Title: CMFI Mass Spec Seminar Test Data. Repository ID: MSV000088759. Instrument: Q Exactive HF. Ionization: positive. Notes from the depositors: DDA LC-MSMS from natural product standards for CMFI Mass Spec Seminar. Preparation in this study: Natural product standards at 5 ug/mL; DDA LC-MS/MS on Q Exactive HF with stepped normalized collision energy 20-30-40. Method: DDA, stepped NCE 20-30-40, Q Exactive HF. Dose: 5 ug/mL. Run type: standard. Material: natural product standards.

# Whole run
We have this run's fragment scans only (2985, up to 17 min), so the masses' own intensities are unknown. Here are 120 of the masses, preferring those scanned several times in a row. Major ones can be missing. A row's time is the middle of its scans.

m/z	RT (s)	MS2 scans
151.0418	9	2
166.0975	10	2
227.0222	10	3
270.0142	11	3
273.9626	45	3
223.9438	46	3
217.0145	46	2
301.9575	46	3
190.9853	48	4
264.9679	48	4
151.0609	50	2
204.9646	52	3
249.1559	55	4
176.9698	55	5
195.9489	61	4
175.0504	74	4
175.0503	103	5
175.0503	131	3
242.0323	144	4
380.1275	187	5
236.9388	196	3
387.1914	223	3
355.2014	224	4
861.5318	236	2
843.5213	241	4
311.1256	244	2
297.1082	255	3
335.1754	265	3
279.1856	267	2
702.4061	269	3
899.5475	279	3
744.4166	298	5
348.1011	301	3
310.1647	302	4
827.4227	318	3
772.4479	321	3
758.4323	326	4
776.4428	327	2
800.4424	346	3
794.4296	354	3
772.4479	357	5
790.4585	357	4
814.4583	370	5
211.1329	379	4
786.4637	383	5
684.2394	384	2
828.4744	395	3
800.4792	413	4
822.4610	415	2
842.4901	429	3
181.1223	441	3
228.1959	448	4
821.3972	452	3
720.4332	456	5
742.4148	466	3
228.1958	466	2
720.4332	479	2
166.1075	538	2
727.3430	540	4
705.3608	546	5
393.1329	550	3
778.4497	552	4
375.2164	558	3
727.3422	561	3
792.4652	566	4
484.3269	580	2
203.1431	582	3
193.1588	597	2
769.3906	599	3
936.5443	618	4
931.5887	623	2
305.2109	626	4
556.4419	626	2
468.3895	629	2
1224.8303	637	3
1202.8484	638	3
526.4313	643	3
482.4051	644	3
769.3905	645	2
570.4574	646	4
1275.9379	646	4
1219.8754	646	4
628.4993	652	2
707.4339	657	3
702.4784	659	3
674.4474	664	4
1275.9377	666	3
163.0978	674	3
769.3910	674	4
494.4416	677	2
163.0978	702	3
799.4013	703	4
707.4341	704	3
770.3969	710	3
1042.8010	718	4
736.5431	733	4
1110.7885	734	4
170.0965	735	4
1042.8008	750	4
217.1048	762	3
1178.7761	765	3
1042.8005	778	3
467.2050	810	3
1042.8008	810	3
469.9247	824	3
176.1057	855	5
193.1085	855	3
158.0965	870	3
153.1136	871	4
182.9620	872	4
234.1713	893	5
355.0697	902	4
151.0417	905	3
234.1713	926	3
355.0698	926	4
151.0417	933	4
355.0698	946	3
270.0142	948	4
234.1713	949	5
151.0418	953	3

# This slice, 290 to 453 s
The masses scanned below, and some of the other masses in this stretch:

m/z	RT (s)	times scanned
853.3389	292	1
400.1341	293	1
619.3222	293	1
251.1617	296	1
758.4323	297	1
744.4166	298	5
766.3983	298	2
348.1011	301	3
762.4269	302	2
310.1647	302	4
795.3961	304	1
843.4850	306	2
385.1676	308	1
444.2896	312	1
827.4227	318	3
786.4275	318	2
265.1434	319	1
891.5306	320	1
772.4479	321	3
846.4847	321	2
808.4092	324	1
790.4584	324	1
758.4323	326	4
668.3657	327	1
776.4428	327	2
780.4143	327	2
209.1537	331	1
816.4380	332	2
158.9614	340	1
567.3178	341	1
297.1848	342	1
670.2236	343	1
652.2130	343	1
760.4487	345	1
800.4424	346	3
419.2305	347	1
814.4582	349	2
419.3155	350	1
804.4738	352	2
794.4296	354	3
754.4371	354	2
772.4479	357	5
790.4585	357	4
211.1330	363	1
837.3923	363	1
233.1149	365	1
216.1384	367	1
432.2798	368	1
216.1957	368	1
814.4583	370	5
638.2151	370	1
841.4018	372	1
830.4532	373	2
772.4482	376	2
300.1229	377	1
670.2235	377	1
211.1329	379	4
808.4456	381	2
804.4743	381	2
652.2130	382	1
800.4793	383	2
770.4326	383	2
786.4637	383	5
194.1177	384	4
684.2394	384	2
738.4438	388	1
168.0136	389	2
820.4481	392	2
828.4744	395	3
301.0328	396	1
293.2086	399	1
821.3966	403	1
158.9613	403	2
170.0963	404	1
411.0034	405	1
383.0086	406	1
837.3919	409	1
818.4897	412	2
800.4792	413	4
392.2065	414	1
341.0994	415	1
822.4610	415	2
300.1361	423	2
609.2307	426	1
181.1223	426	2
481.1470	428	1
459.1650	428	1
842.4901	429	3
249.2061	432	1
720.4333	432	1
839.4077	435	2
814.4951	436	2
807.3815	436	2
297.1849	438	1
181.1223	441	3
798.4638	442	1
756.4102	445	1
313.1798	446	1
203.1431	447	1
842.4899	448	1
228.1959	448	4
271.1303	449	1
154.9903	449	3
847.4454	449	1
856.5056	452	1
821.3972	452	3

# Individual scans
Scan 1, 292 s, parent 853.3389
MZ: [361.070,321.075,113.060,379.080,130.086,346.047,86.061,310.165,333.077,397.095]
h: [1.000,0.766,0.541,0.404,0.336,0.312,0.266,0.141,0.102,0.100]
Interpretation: By mass alone: 130.086 C6H12NO2+, 113.060 C6H9O2+, 86.061 C4H8NO+. No confident formula. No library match.

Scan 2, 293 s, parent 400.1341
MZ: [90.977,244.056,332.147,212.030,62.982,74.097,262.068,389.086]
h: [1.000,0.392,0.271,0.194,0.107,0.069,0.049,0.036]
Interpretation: Ranked ion formulas (unconfirmed): C18H27NO5PS+, score 0.38. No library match.

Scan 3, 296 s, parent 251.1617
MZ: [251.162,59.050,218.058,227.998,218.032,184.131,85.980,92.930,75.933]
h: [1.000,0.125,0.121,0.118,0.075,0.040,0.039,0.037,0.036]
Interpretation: Best ion formula, uncertain: C13H24NaO3+.

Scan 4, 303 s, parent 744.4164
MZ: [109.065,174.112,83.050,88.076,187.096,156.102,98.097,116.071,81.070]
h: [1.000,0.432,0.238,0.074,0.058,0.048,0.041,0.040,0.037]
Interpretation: [M+H]+ of C37H61NO14; best candidate, uncertain: Leucomycin A9, COC1C(O)CC(=O)OC(C)CC=CC=CC(O)C(C)CC(CC=O)C1OC1OC(C)C(OC2CC(C)(O)C(OC(C)=O)C(C)O2)C(N(C)C)C1O. (p = 0.69).
Structure candidates for C37H61NO14 [M+H]+, most likely first:
  Leucomycin A9, COC1C(O)CC(=O)OC(C)CC=CC=CC(O)C(C)CC(CC=O)C1OC1OC(C)C(OC2CC(C)(O)C(OC(C)=O)C(C)O2)C(N(C)C)C1O (69%)
  COC1C(OC(C)=O)CC(=O)OC(C)CC=CC=CC(O)C(C)CC(CC=O)C1OC1OC(C)C(OC2CC(C)(O)C(O)C(C)O2)C(N(C)C)C1O (4%)
  not listed (27%)
Fragment ions:
  83.050 C5H7O+
  88.076 C4H10NO+
  98.097 C6H12N+
  109.065 C7H9O+
  156.102 C8H14NO2+
  174.112 C8H16NO3+
  187.096 C9H15O4+

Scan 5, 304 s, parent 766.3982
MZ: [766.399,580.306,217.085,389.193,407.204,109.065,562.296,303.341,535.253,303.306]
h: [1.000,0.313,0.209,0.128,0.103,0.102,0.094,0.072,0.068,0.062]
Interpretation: Appears at about the same time as scan 4, and together they fit one molecule, C37H61NO14, as [M+H]+ there and [M+Na]+ here. [M+Na]+ of C37H61NO14; a weak lead is Leucomycin A9, COC1C(O)CC(=O)OC(C)CC=CC=CC(O)C(C)CC(CC=O)C1OC1OC(C)C(OC2CC(C)(O)C(OC(C)=O)C(C)O2)C(N(C)C)C1O or something close to it. (p = 0.52).
Structure candidates for C37H61NO14 [M+Na]+, most likely first:
  Leucomycin A9, COC1C(O)CC(=O)OC(C)CC=CC=CC(O)C(C)CC(CC=O)C1OC1OC(C)C(OC2CC(C)(O)C(OC(C)=O)C(C)O2)C(N(C)C)C1O (44%)
  COC1C(O)CC(=O)OC(C)CC=CC=CC(O)C(C)CC(CC=O)C1OC1OC(C)C(OC2CC(C)(OC(C)=O)C(O)C(C)O2)C(N(C)C)C1O (6%)
  COC1C(O)CC(=O)OC(C)CC=CC=CC(O)C(C)CC(C(C)=O)C1OC1OC(C)C(OC2CC(C)(O)C(OC(C)=O)C(C)O2)C(N(C)C)C1O (in silico) (3%)
  not listed (47%)
Fragment ions:
  109.065 C7H9O+
  217.085 C13H13O3+
  389.193 C20H30NaO6+
  407.204 C20H32NaO7+
  766.399 C37H61NNaO14+ precursor

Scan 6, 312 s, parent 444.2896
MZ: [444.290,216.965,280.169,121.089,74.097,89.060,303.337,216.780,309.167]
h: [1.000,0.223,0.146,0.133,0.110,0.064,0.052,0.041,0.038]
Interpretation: By mass alone: 89.060 C4H9O2+, 74.097 C4H12N+. Possible markers: 89.060 (polyethylene glycol unit). No confident formula. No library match.

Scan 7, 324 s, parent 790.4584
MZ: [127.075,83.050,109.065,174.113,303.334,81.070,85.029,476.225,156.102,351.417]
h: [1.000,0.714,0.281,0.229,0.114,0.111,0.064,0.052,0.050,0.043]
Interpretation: C39H68NO15+; most likely C39H67NO15 as [M+H]+. No structure assigned. (p = 0.85).
Fragment ions:
  81.070 C6H9+
  83.050 C5H7O+
  85.029 C4H5O2+
  109.065 C7H9O+
  127.075 C7H11O2+
  156.102 C8H14NO2+
  174.113 C8H16NO3+

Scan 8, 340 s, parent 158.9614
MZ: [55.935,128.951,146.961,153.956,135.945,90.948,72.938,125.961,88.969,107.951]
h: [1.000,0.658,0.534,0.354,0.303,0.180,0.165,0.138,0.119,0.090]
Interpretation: Likely salt cluster ion. (p = 0.80)

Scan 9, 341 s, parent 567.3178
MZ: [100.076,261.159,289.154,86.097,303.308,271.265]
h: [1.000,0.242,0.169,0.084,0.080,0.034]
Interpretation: Likely CC(C)CC(NC(=O)C(CCc1ccccc1)NC(=O)CN1CCOCC1)C(=O)NC(Cc1ccccc1)C(=O)O or a close isomer (C31H42N4O6, [M+H]+). (p = 0.72).
Fragment ions:
  86.097 C5H12N+
  100.076 C5H10NO+
  261.159 C15H21N2O2+
  289.154 C16H21N2O3+

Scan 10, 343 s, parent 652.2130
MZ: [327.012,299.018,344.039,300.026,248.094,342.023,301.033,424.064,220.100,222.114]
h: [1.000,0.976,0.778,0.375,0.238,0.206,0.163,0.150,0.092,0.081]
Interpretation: C32H39BrN5O5+; most likely C32H38BrN5O5 as [M+H]+. No structure assigned. (p = 0.77).
Structure candidates for C32H38BrN5O5 [M+H]+, most likely first:
  CC(C)CC1C(=O)N2CCCC2C2(O)OC(NC(=O)C3=CN(C)C4Cc5c(Br)[nH]c6cccc(c56)C4=C3)(C(C)C)C(=O)N12 (in silico) (7%)
  CCC(C)C1C(=O)N2CCCC2C2(O)OC(NC(=O)C3=CN(C)C4Cc5c(Br)[nH]c6cccc(c56)C4=C3)(C(C)C)C(=O)N12 (in silico) (3%)
  not listed (90%)
Fragment ions:
  299.018 C15H12BrN2+
  300.026 C15H13BrN2+•
  301.033 C15H14BrN2+
  327.012 C16H12BrN2O+
  342.023 C16H13BrN3O+
  344.039 C16H15BrN3O+
  424.064 C18H21BrN2O5+•

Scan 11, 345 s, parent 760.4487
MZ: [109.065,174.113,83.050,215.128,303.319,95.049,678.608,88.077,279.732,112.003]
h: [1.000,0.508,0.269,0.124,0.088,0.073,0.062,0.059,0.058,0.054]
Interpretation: [M+H]+ of C38H65NO14; a weak lead is COC1C(O)CC(=O)OC(C)CC=CC(O)C(C)CC(CC=O)C1OC1OC(C)C(OC2CC(C)(O)C(OC(=O)CC(C)C)C(C)O2)C(N(C)C)C1O or something close to it. (p = 0.52).
Fragment ions:
  83.050 C5H7O+
  88.077 C4H10NO+
  95.049 C6H7O+
  109.065 C7H9O+
  112.003 C4H2NO3+
  174.113 C8H16NO3+
  215.128 C11H19O4+

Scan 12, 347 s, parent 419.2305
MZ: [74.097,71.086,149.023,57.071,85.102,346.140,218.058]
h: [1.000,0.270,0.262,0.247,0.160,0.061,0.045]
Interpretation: By mass alone: 85.102 C6H13+, 71.086 C5H11+. No confident formula. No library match.

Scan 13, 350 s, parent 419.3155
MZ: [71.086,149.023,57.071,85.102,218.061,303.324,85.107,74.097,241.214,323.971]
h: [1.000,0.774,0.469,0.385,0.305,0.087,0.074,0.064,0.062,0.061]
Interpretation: C26H43O4+; most likely C26H42O4 as [M+H]+. No structure assigned. (p = 0.95). Likely class: Benzene and substituted derivatives.
Fragment ions:
  57.071 C4H9+
  71.086 C5H11+
  85.102 C6H13+
  149.023 C8H5O3+

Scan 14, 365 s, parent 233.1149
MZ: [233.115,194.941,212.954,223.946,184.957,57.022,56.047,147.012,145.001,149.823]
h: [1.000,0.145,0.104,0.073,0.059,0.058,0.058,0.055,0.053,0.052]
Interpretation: Composition C12H18NaO3+; not identified further. Another ion of the same compound would help confirm this.

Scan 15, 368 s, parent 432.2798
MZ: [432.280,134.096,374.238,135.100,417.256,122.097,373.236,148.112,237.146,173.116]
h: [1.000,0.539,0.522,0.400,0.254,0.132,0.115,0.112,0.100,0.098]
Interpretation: By mass alone: 148.112 C10H14N+, 134.096 C9H12N+. No confident formula. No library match.

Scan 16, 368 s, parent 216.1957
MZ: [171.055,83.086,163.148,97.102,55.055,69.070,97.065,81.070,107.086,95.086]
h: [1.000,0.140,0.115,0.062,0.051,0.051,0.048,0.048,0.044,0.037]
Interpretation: C12H26NO2+; most likely C12H22O2 as [M+NH4]+. No structure assigned. Much of the strong signal is not assigned to this ion.

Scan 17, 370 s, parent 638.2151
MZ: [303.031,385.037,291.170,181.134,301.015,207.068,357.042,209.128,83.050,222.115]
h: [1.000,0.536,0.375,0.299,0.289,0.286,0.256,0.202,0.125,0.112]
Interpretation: By mass alone: 83.050 C5H7O+. No confident formula. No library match.

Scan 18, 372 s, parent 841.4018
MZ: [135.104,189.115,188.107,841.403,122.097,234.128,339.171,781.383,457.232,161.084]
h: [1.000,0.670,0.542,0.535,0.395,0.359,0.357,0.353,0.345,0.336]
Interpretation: C46H57N4O11+; most likely C46H56N4O11 as [M+H]+. No structure assigned. (p = 0.78).
Structure candidates for C46H56N4O11 [M+H]+, most likely first:
  CCC(=O)C(O)C1CN(C=O)CCc2c([nH]c3ccccc23)C(C(=O)OC)(c2cc3c(cc2OC)N(C)C2C(O)(C(=O)OC)C(OC(C)=O)C4(CC)C=CCN5CCC32C54)C1 (14%)
  CCC1(O)CC2CC(C(=O)OC)(c3cc4c(cc3OC)N(C=O)C3C(O)(C(=O)OC)C(OC(C)=O)C5(CC)C=CCN6CCC43C65)c3[nH]c4ccccc4c3CC[N+]([O-])(C2)C1 (6%)
  CCC1(O)CN2CCc3c([nH]c4ccccc34)C(C(=O)OC)(c3cc4c(cc3OC)N(C)C3C(O)(C(=O)OC)C(OC(C)=O)C5(CC)C=CCN6CCC43C65)CC(C2=O)C1O (5%)
  not listed (75%)
Fragment ions:
  122.097 C8H12N+
  135.104 C9H13N+•
  161.084 C10H11NO+•
  188.107 C12H14NO+
  189.115 C12H15NO+•
  234.128 C17H16N+
  339.171 C20H23N2O3+
  457.232 C22H35NO9+•
  781.383 C44H53N4O9+ (loss of C2H4O2)
  841.403 C46H57N4O11+ precursor

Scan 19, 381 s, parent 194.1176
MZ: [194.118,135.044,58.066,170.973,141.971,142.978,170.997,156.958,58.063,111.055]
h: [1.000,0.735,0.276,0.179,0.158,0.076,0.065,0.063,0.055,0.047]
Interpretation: [M]+ of C11H16NO2; best candidate, uncertain: (4-carboxyphenyl)methyl-trimethylazanium, C[N+](C)(C)Cc1ccc(C(=O)O)cc1. A better scan would help confirm this. (p = 0.53).
Structure candidates for C11H16NO2 [M]+, most likely first:
  (4-carboxyphenyl)methyl-trimethylazanium, C[N+](C)(C)Cc1ccc(C(=O)O)cc1 (53%)
  (3-carboxyphenyl)methyl-trimethylazanium, C[N+](C)(C)Cc1cccc(C(=O)O)c1 (6%)
  not listed (41%)
Fragment ions:
  58.066 C3H8N+
  135.044 C8H7O2+ (loss of C3H9N)
  194.118 C11H16NO2+ precursor

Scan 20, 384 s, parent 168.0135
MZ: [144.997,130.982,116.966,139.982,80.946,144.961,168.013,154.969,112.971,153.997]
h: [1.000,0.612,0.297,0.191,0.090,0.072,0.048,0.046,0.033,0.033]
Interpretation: Likely inorganic or metal-containing ion. (p = 0.80)

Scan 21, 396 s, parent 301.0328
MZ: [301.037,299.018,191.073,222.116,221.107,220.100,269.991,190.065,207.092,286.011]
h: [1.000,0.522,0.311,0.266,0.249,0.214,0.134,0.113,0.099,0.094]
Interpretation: Precursor loses CH5N to 269.991. Ranked ion formulas (unconfirmed): C15H14BrN2+, score 0.29. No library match.

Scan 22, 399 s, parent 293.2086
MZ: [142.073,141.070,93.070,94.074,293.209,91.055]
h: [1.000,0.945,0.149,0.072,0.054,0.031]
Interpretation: By mass alone: 93.070 C7H9+. No confident formula. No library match.

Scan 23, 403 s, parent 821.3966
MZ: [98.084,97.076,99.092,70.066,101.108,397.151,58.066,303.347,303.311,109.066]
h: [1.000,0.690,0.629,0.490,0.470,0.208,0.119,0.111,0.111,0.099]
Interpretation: [M+H]+ of C43H56N4O12; a weak lead is COC1C=COC2(C)Oc3c(C)c(O)c4c(c3C2=O)C(=O)C(C=NN2CCN(C)CC2)=C(NC(=O)C(C)=CC=CC(C)C(O)C(C)C(O)C(C)C(OC(C)=O)C1C)C4=O or something close to it. (p = 0.52).
Structure candidates for C43H56N4O12 [M+H]+, most likely first:
  COC1C=COC2(C)Oc3c(C)c(O)c4c(c3C2=O)C(=O)C(C=NN2CCN(C)CC2)=C(NC(=O)C(C)=CC=CC(C)C(O)C(C)C(O)C(C)C(OC(C)=O)C1C)C4=O (37%)
  not listed (63%)
Fragment ions:
  58.066 C3H8N+
  70.066 C4H8N+
  97.076 C5H9N2+
  99.092 C5H11N2+
  101.108 C5H13N2+
  109.066 C7H9O+
  397.151 C20H21N4O5+

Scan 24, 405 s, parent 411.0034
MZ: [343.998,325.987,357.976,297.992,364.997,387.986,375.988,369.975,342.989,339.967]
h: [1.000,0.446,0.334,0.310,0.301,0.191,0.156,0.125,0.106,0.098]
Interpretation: Likely inorganic or metal-containing ion. (p = 0.80)

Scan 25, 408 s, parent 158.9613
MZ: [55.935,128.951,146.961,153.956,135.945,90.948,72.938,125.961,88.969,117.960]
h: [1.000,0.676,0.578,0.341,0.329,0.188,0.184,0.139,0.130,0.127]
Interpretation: Likely salt cluster ion. (p = 0.80)

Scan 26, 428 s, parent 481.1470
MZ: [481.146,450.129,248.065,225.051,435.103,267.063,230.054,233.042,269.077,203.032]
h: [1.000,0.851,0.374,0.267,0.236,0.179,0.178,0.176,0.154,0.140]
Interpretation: C24H26NaO9+; most likely C24H26O9 as [M+Na]+. No structure assigned. (p = 0.94).
Fragment ions:
  203.032 C9H8NaO4+
  233.042 C10H10NaO5+
  248.065 C11H13NaO5+•
  267.063 C14H12NaO4+
  450.129 C23H23NaO8+•
  481.146 C24H26NaO9+ precursor

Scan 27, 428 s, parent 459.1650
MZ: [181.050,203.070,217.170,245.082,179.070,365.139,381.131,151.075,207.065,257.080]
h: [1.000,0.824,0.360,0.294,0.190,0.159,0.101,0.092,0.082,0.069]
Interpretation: Elutes with scan 26, and together they fit one molecule, C24H26O9, as [M+Na]+ there and [M+H]+ here. The ion is then C24H27O9+.
Fragment ions:
  151.075 C9H11O2+
  179.070 C10H11O3+
  181.050 C9H9O4+
  203.070 C12H11O3+
  207.065 C11H11O4+
  245.082 C14H13O4+
  365.139 C22H21O5+ (loss of C2H6O4)

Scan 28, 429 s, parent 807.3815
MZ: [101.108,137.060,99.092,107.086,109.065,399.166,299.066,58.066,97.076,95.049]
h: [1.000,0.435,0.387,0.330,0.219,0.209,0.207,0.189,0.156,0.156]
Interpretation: Composition C42H55N4O12+; not identified further. (p = 0.92).
Fragment ions:
  58.066 C3H8N+
  95.049 C6H7O+
  97.076 C5H9N2+
  99.092 C5H11N2+
  101.108 C5H13N2+
  107.086 C8H11+
  109.065 C7H9O+
  137.060 C8H9O2+
  299.066 C15H11N2O5+

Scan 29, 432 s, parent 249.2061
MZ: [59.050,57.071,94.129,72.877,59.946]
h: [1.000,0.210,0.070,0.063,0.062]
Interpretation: C13H29O4+; most likely C13H28O4 as [M+H]+. No structure assigned. (p = 0.92).
Structure candidates for C13H28O4 [M+H]+, most likely first:
  Tri(propylene glycol) butyl ether, CCCCOCC(C)OCC(C)OCC(C)O (25%)
  Tripropylene glycol butyl ether, CCCCOC(CC)OC(C)COC(O)CC (9%)
  1-[1-(2-butoxypropoxy)propan-2-yloxy]propan-2-ol, CCCCOC(C)COCC(C)OCC(C)O (4%)
  not listed (62%)
Fragment ions:
  57.071 C4H9+
  59.050 C3H7O+

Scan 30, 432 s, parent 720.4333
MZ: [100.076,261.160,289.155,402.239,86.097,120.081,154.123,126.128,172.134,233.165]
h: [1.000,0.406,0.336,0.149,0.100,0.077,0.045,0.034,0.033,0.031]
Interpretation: Likely Carfilzomib, CC(C)CC(NC(=O)C(CCc1ccccc1)NC(=O)CN1CCOCC1)C(=O)NC(Cc1ccccc1)C(=O)NC(CC(C)C)C(=O)C1(C)CO1 or a close isomer (C40H57N5O7, [M+H]+). (p = 0.80).
Fragment ions:
  86.097 C5H12N+
  100.076 C5H10NO+
  120.081 C8H10N+
  154.123 C9H16NO+
  261.160 C15H21N2O2+
  289.155 C16H21N2O3+
  402.239 C22H32N3O4+

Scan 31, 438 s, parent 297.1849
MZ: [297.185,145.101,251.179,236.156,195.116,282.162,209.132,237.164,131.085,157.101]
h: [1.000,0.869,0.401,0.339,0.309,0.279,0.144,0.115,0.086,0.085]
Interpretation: Composition C20H25O2+; not identified further. (p = 1.00). Likely class: Prenol lipids.
Fragment ions:
  131.085 C10H11+
  145.101 C11H13+
  157.101 C12H13+
  195.116 C15H15+
  209.132 C16H17+ (loss of C4H8O2)
  236.156 C18H20+•
  237.164 C18H21+ (loss of C2H4O2)
  251.179 C19H23+ (loss of CH2O2)
  282.162 C19H22O2+•
  297.185 C20H25O2+ precursor

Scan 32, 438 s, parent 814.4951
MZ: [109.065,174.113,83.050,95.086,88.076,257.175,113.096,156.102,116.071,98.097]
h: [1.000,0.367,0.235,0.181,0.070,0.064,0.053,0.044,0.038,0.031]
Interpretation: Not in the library, but it fragments like Turimycin H-5 (COC1C(O)CC(=O)OC(C)CC=CC=CC(O)C(C)CC(CC=O)C1OC1OC(C)C(OC2CC(C)(O)C(OC(=O)CC(C)C)C(C)O2)C(N(C)C)C1O) offset by +28.0313 = +C2H4. Likely C42H71NO14, observed as [M+H]+.
Fragment ions:
  83.050 C5H7O+
  88.076 C4H10NO+
  98.097 C6H12N+
  109.065 C7H9O+
  113.096 C7H13O+
  116.071 C5H10NO2+
  156.102 C8H14NO2+
  174.113 C8H16NO3+
  257.175 C14H25O4+

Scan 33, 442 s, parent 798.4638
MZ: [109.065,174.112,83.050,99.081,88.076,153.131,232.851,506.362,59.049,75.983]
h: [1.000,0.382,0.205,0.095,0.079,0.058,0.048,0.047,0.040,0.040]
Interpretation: [M+H]+ of C41H67NO14; a weak lead is CCC(=O)OC1CC(=O)OC(C)CC=CC=CC(O)C(C)CC(CC=O)C(OC2OC(C)C(OC3CC(C)(O)C(OC(=O)CC)C(C)O3)C(N(C)C)C2O)C1C or something close to it. (p = 0.53).
Fragment ions:
  59.049 C3H7O+
  83.050 C5H7O+
  88.076 C4H10NO+
  99.081 C6H11O+
  109.065 C7H9O+
  174.112 C8H16NO3+

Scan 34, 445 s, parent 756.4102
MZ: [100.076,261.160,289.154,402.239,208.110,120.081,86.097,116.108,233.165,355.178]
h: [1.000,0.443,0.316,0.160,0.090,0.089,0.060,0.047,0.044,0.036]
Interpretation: C40H59ClN5O7+; most likely C40H58ClN5O7 as [M+H]+. No structure assigned. (p = 0.94). Likely class: Carboxylic acids and derivatives.
Structure candidates for C40H58ClN5O7 [M+H]+, most likely first:
  CC(C)CC(NC(=O)C(CCc1ccccc1)NC(=O)CN1CCOCC1)C(=O)NC(Cc1ccccc1)C(=O)NC(CC(C)C)C(=O)C(C)(Cl)CO (48%)
  CC(C)CC(NC(=O)C(CCc1ccccc1)NC(=O)CN1CCOCC1)C(=O)NC(Cc1ccccc1)C(=O)NC(CC(C)C)C(=O)C(C)(O)CCl (31%)
  not listed (21%)
Fragment ions:
  86.097 C5H12N+
  100.076 C5H10NO+
  116.108 C6H14NO+
  120.081 C8H10N+
  208.110 C9H19ClNO2+
  233.165 C14H21N2O+
  261.160 C15H21N2O2+
  289.154 C16H21N2O3+
  402.239 C22H32N3O4+

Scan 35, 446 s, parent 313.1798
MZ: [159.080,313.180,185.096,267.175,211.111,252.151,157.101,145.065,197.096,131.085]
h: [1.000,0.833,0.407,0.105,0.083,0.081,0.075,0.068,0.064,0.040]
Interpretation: Composition C20H25O3+; not identified further. (p = 1.00).
Fragment ions:
  145.065 C10H9O+
  157.101 C12H13+
  159.080 C11H11O+
  185.096 C13H13O+
  197.096 C14H13O+
  211.111 C15H15O+
  267.175 C19H23O+ (loss of CH2O2)
  313.180 C20H25O3+ precursor

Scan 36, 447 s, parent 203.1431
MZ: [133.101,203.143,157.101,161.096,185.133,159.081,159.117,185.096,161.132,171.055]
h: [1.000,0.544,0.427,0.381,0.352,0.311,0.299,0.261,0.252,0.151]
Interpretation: Composition C14H19O+; not identified further. (p = 0.99).
Fragment ions:
  133.101 C10H13+ (loss of C4H6O)
  157.101 C12H13+ (loss of C2H6O)
  159.081 C11H11O+ (loss of C3H8)
  159.117 C12H15+ (loss of C2H4O)
  161.096 C11H13O+ (loss of C3H6)
  161.132 C12H17+ (loss of C2H2O)
  185.133 C14H17+ (loss of H2O)
  203.143 C14H19O+ precursor

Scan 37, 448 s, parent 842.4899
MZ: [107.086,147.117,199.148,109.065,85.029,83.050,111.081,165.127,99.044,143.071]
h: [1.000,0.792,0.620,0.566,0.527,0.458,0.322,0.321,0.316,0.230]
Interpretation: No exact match. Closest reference: Hexopyranose, 1-O-[3-[(6-deoxyhexopyranosyl)oxy]-27-hydroxy-27,28-dioxours-12-en-28-yl]-, CC1CCC2(C(=O)OC3OC(CO)C(O)C(O)C3O)CCC3(C(=O)O)C(=CCC4C5(C)CCC(OC6OC(C)C(O)C(O)C6O)C(C)(C)C5CCC43C)C2C1C ([M+NH4]+ 812.4791), shifted by +30.0106 (+CH2O). So [M+NH4]+ of C43H68O15. The scaffold is a hypothesis.
Fragment ions:
  83.050 C5H7O+
  85.029 C4H5O2+
  99.044 C5H7O2+
  107.086 C8H11+
  109.065 C7H9O+
  111.081 C7H11O+
  147.117 C11H15+
  165.127 C11H17O+
  199.148 C15H19+

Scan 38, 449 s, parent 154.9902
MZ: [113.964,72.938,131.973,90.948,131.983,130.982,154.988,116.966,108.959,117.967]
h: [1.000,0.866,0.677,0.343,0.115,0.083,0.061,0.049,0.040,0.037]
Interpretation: Likely inorganic or metal-containing ion. (p = 0.80)

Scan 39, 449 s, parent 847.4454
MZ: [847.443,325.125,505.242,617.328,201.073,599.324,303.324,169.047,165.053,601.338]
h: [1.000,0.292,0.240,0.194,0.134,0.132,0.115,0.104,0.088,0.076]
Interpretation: Elutes with scan 37, and the two masses fit one molecule, C43H68O15, as [M+NH4]+ there and [M+Na]+ here. The ion is then C43H68NaO15+.
Fragment ions:
  165.053 C7H10NaO3+
  169.047 C6H10NaO4+
  201.073 C7H14NaO5+
  505.242 C25H38NaO9+
  601.338 C34H49O9+
  617.328 C32H50NaO10+
  847.443 C43H68NaO15+ precursor

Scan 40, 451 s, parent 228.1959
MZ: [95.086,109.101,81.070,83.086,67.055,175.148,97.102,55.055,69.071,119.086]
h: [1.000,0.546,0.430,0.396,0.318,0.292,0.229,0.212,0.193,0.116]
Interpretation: Composition C13H26NO2+; not identified further. (p = 1.00). Likely class: Fatty Acyls.
Fragment ions:
  55.055 C4H7+
  67.055 C5H7+
  69.071 C5H9+
  81.070 C6H9+
  83.086 C6H11+
  95.086 C7H11+
  97.102 C7H13+
  109.101 C8H13+
  119.086 C9H11+
  175.148 C13H19+ (loss of 2 H2O + NH3)

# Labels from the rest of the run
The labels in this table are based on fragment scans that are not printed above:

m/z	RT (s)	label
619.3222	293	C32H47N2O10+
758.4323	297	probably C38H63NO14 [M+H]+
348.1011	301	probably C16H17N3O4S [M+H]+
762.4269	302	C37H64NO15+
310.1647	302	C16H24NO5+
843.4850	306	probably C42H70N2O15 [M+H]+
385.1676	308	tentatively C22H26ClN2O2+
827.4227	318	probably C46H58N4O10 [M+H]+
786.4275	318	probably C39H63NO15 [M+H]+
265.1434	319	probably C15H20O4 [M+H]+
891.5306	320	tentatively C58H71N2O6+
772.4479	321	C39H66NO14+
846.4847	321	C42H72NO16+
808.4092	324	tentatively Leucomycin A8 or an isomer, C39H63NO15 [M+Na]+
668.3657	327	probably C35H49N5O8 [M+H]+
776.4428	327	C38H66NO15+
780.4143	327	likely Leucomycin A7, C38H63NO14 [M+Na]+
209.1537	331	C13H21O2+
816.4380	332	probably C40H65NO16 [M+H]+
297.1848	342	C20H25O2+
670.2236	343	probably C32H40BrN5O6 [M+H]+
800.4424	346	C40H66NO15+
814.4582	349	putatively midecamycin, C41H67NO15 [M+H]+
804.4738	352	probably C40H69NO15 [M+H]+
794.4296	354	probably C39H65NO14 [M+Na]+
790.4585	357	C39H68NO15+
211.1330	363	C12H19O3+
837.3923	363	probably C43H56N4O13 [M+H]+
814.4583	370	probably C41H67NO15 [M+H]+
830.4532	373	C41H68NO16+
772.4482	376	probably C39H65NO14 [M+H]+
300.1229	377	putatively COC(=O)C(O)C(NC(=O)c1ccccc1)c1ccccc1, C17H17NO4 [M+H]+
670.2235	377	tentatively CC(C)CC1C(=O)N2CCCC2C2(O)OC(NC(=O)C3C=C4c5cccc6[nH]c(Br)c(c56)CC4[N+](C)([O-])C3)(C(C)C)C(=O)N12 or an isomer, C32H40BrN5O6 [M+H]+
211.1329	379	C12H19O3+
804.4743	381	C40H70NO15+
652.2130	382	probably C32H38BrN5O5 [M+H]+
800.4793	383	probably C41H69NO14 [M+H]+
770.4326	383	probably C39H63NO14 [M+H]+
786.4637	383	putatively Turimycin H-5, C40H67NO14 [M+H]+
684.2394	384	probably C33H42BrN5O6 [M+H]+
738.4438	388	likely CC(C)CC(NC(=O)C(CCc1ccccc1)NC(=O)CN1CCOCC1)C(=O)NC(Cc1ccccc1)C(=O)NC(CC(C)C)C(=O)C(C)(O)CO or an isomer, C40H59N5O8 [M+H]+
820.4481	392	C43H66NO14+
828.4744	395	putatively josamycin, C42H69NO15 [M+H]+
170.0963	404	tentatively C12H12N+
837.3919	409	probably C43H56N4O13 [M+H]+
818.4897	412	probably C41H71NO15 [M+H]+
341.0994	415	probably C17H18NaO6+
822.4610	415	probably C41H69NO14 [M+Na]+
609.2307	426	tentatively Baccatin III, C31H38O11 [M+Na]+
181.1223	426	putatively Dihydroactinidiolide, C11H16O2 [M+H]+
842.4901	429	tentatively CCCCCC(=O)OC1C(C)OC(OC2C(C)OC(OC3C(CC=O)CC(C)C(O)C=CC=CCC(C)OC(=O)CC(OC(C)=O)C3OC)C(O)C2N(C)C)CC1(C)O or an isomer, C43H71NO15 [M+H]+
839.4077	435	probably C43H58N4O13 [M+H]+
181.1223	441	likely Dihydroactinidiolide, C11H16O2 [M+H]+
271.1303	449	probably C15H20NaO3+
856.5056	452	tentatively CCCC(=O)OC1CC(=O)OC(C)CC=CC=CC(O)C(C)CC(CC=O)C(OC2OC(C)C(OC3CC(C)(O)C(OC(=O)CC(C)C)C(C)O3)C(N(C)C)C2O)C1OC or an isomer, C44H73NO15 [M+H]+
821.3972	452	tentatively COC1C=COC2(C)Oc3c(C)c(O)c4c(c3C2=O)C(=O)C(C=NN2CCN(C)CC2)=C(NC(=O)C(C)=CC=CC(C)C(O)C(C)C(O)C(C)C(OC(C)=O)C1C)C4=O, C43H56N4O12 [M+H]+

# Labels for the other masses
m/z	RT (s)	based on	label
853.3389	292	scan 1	unknown
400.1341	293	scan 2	unknown
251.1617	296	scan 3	tentatively C13H24NaO3+
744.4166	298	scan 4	tentatively Leucomycin A9, C37H61NO14 [M+H]+
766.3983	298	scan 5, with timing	probably [M+Na]+ of the molecule that gives 744.4166 (tentatively Leucomycin A9)
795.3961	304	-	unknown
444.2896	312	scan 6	unknown
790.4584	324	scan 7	probably C39H67NO15 [M+H]+
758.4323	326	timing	probably [M+H]+ of the molecule that gives 780.4143 (likely Leucomycin A7)
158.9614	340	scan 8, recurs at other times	probably a salt cluster ion (perhaps background, or a peak's tail)
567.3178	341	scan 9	likely CC(C)CC(NC(=O)C(CCc1ccccc1)NC(=O)CN1CCOCC1)C(=O)NC(Cc1ccccc1)C(=O)O or an isomer, C31H42N4O6 [M+H]+
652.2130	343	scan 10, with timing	probably [M+H-H2O]+ of the molecule that gives 670.2236 (C32H40BrN5O6)
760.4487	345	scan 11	tentatively COC1C(O)CC(=O)OC(C)CC=CC(O)C(C)CC(CC=O)C1OC1OC(C)C(OC2CC(C)(O)C(OC(=O)CC(C)C)C(C)O2)C(N(C)C)C1O or an isomer, C38H65NO14 [M+H]+
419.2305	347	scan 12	unknown
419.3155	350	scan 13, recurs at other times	probably C26H42O4 [M+H]+ (perhaps background, or a peak's tail)
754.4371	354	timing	probably [M+H-H2O]+ of the molecule that gives 794.4296 (C39H65NO14)
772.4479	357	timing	probably [M+H]+ of the molecule that gives 794.4296 (C39H65NO14)
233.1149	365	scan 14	probably C12H18NaO3+
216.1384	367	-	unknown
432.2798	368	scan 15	unknown
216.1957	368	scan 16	probably C12H22O2 [M+NH4]+ (the spectrum may be mixed)
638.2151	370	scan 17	unknown
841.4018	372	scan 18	probably C46H56N4O11 [M+H]+
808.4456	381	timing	probably [M+Na]+ of the molecule that gives 786.4637 (putatively Turimycin H-5)
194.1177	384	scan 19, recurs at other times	tentatively (4-carboxyphenyl)methyl-trimethylazanium, C11H16NO2 [M]+, usually a lab contaminant (perhaps background, or a peak's tail)
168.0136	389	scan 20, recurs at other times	probably an inorganic or metal-containing ion (perhaps background, or a peak's tail)
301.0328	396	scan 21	unknown
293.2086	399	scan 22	unknown
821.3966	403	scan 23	tentatively COC1C=COC2(C)Oc3c(C)c(O)c4c(c3C2=O)C(=O)C(C=NN2CCN(C)CC2)=C(NC(=O)C(C)=CC=CC(C)C(O)C(C)C(O)C(C)C(OC(C)=O)C1C)C4=O or an isomer, C43H56N4O12 [M+H]+
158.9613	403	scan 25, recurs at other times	probably a salt cluster ion (perhaps background, or a peak's tail)
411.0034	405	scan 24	probably an inorganic or metal-containing ion
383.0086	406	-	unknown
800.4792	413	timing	probably [M+H-H2O]+ of the molecule that gives 818.4897 (C41H71NO15)
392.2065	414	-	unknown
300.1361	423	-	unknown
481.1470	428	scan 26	probably C24H26O9 [M+Na]+
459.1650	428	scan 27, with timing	probably [M+H]+ of the molecule that gives 481.1470 (C24H26O9)
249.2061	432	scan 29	probably C13H28O4 [M+H]+
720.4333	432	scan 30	likely Carfilzomib or an isomer, C40H57N5O7 [M+H]+
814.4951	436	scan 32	probably C42H71NO14 [M+H]+
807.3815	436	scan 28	C42H55N4O12+
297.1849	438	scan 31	C20H25O2+
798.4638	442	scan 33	tentatively CCC(=O)OC1CC(=O)OC(C)CC=CC=CC(O)C(C)CC(CC=O)C(OC2OC(C)C(OC3CC(C)(O)C(OC(=O)CC)C(C)O3)C(N(C)C)C2O)C1C or an isomer, C41H67NO14 [M+H]+
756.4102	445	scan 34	probably C40H58ClN5O7 [M+H]+
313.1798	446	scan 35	C20H25O3+
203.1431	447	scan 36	C14H19O+
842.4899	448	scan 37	probably C43H68O15 [M+NH4]+
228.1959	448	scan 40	C13H26NO2+
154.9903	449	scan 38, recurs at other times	probably an inorganic or metal-containing ion (perhaps background, or a peak's tail)
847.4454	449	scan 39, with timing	probably [M+Na]+ of the molecule that gives 842.4899 (C43H68O15)

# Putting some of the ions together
- At 298 s, 2 masses probably come from one molecule, tentatively Leucomycin A9 (C37H61NO14): 744.4166 [M+H]+ and 766.3983 [M+Na]+.
- At 327 s, 2 masses probably come from one molecule, likely Leucomycin A7 (C38H63NO14): 780.4143 [M+Na]+ and 758.4323 [M+H]+.
- At 343 s, 2 masses probably come from one molecule, C32H40BrN5O6: 670.2236 [M+H]+ and 652.2130 [M+H-H2O]+.
- At 354 s, 3 masses probably come from one molecule, C39H65NO14: 794.4296 [M+Na]+, 772.4479 [M+H]+ and 754.4371 [M+H-H2O]+.
- At 383 s, 2 masses probably come from one molecule, putatively Turimycin H-5 (C40H67NO14): 786.4637 [M+H]+ and 808.4456 [M+Na]+.
- At 412 s, 2 masses probably come from one molecule, C41H71NO15: 818.4897 [M+H]+ and 800.4792 [M+H-H2O]+.
- At 428 s, 2 masses probably come from one molecule, C24H26O9: 481.1470 [M+Na]+ and 459.1650 [M+H]+.
- At 448 s, 2 masses probably come from one molecule, C43H68O15: 842.4899 [M+NH4]+ and 847.4454 [M+Na]+.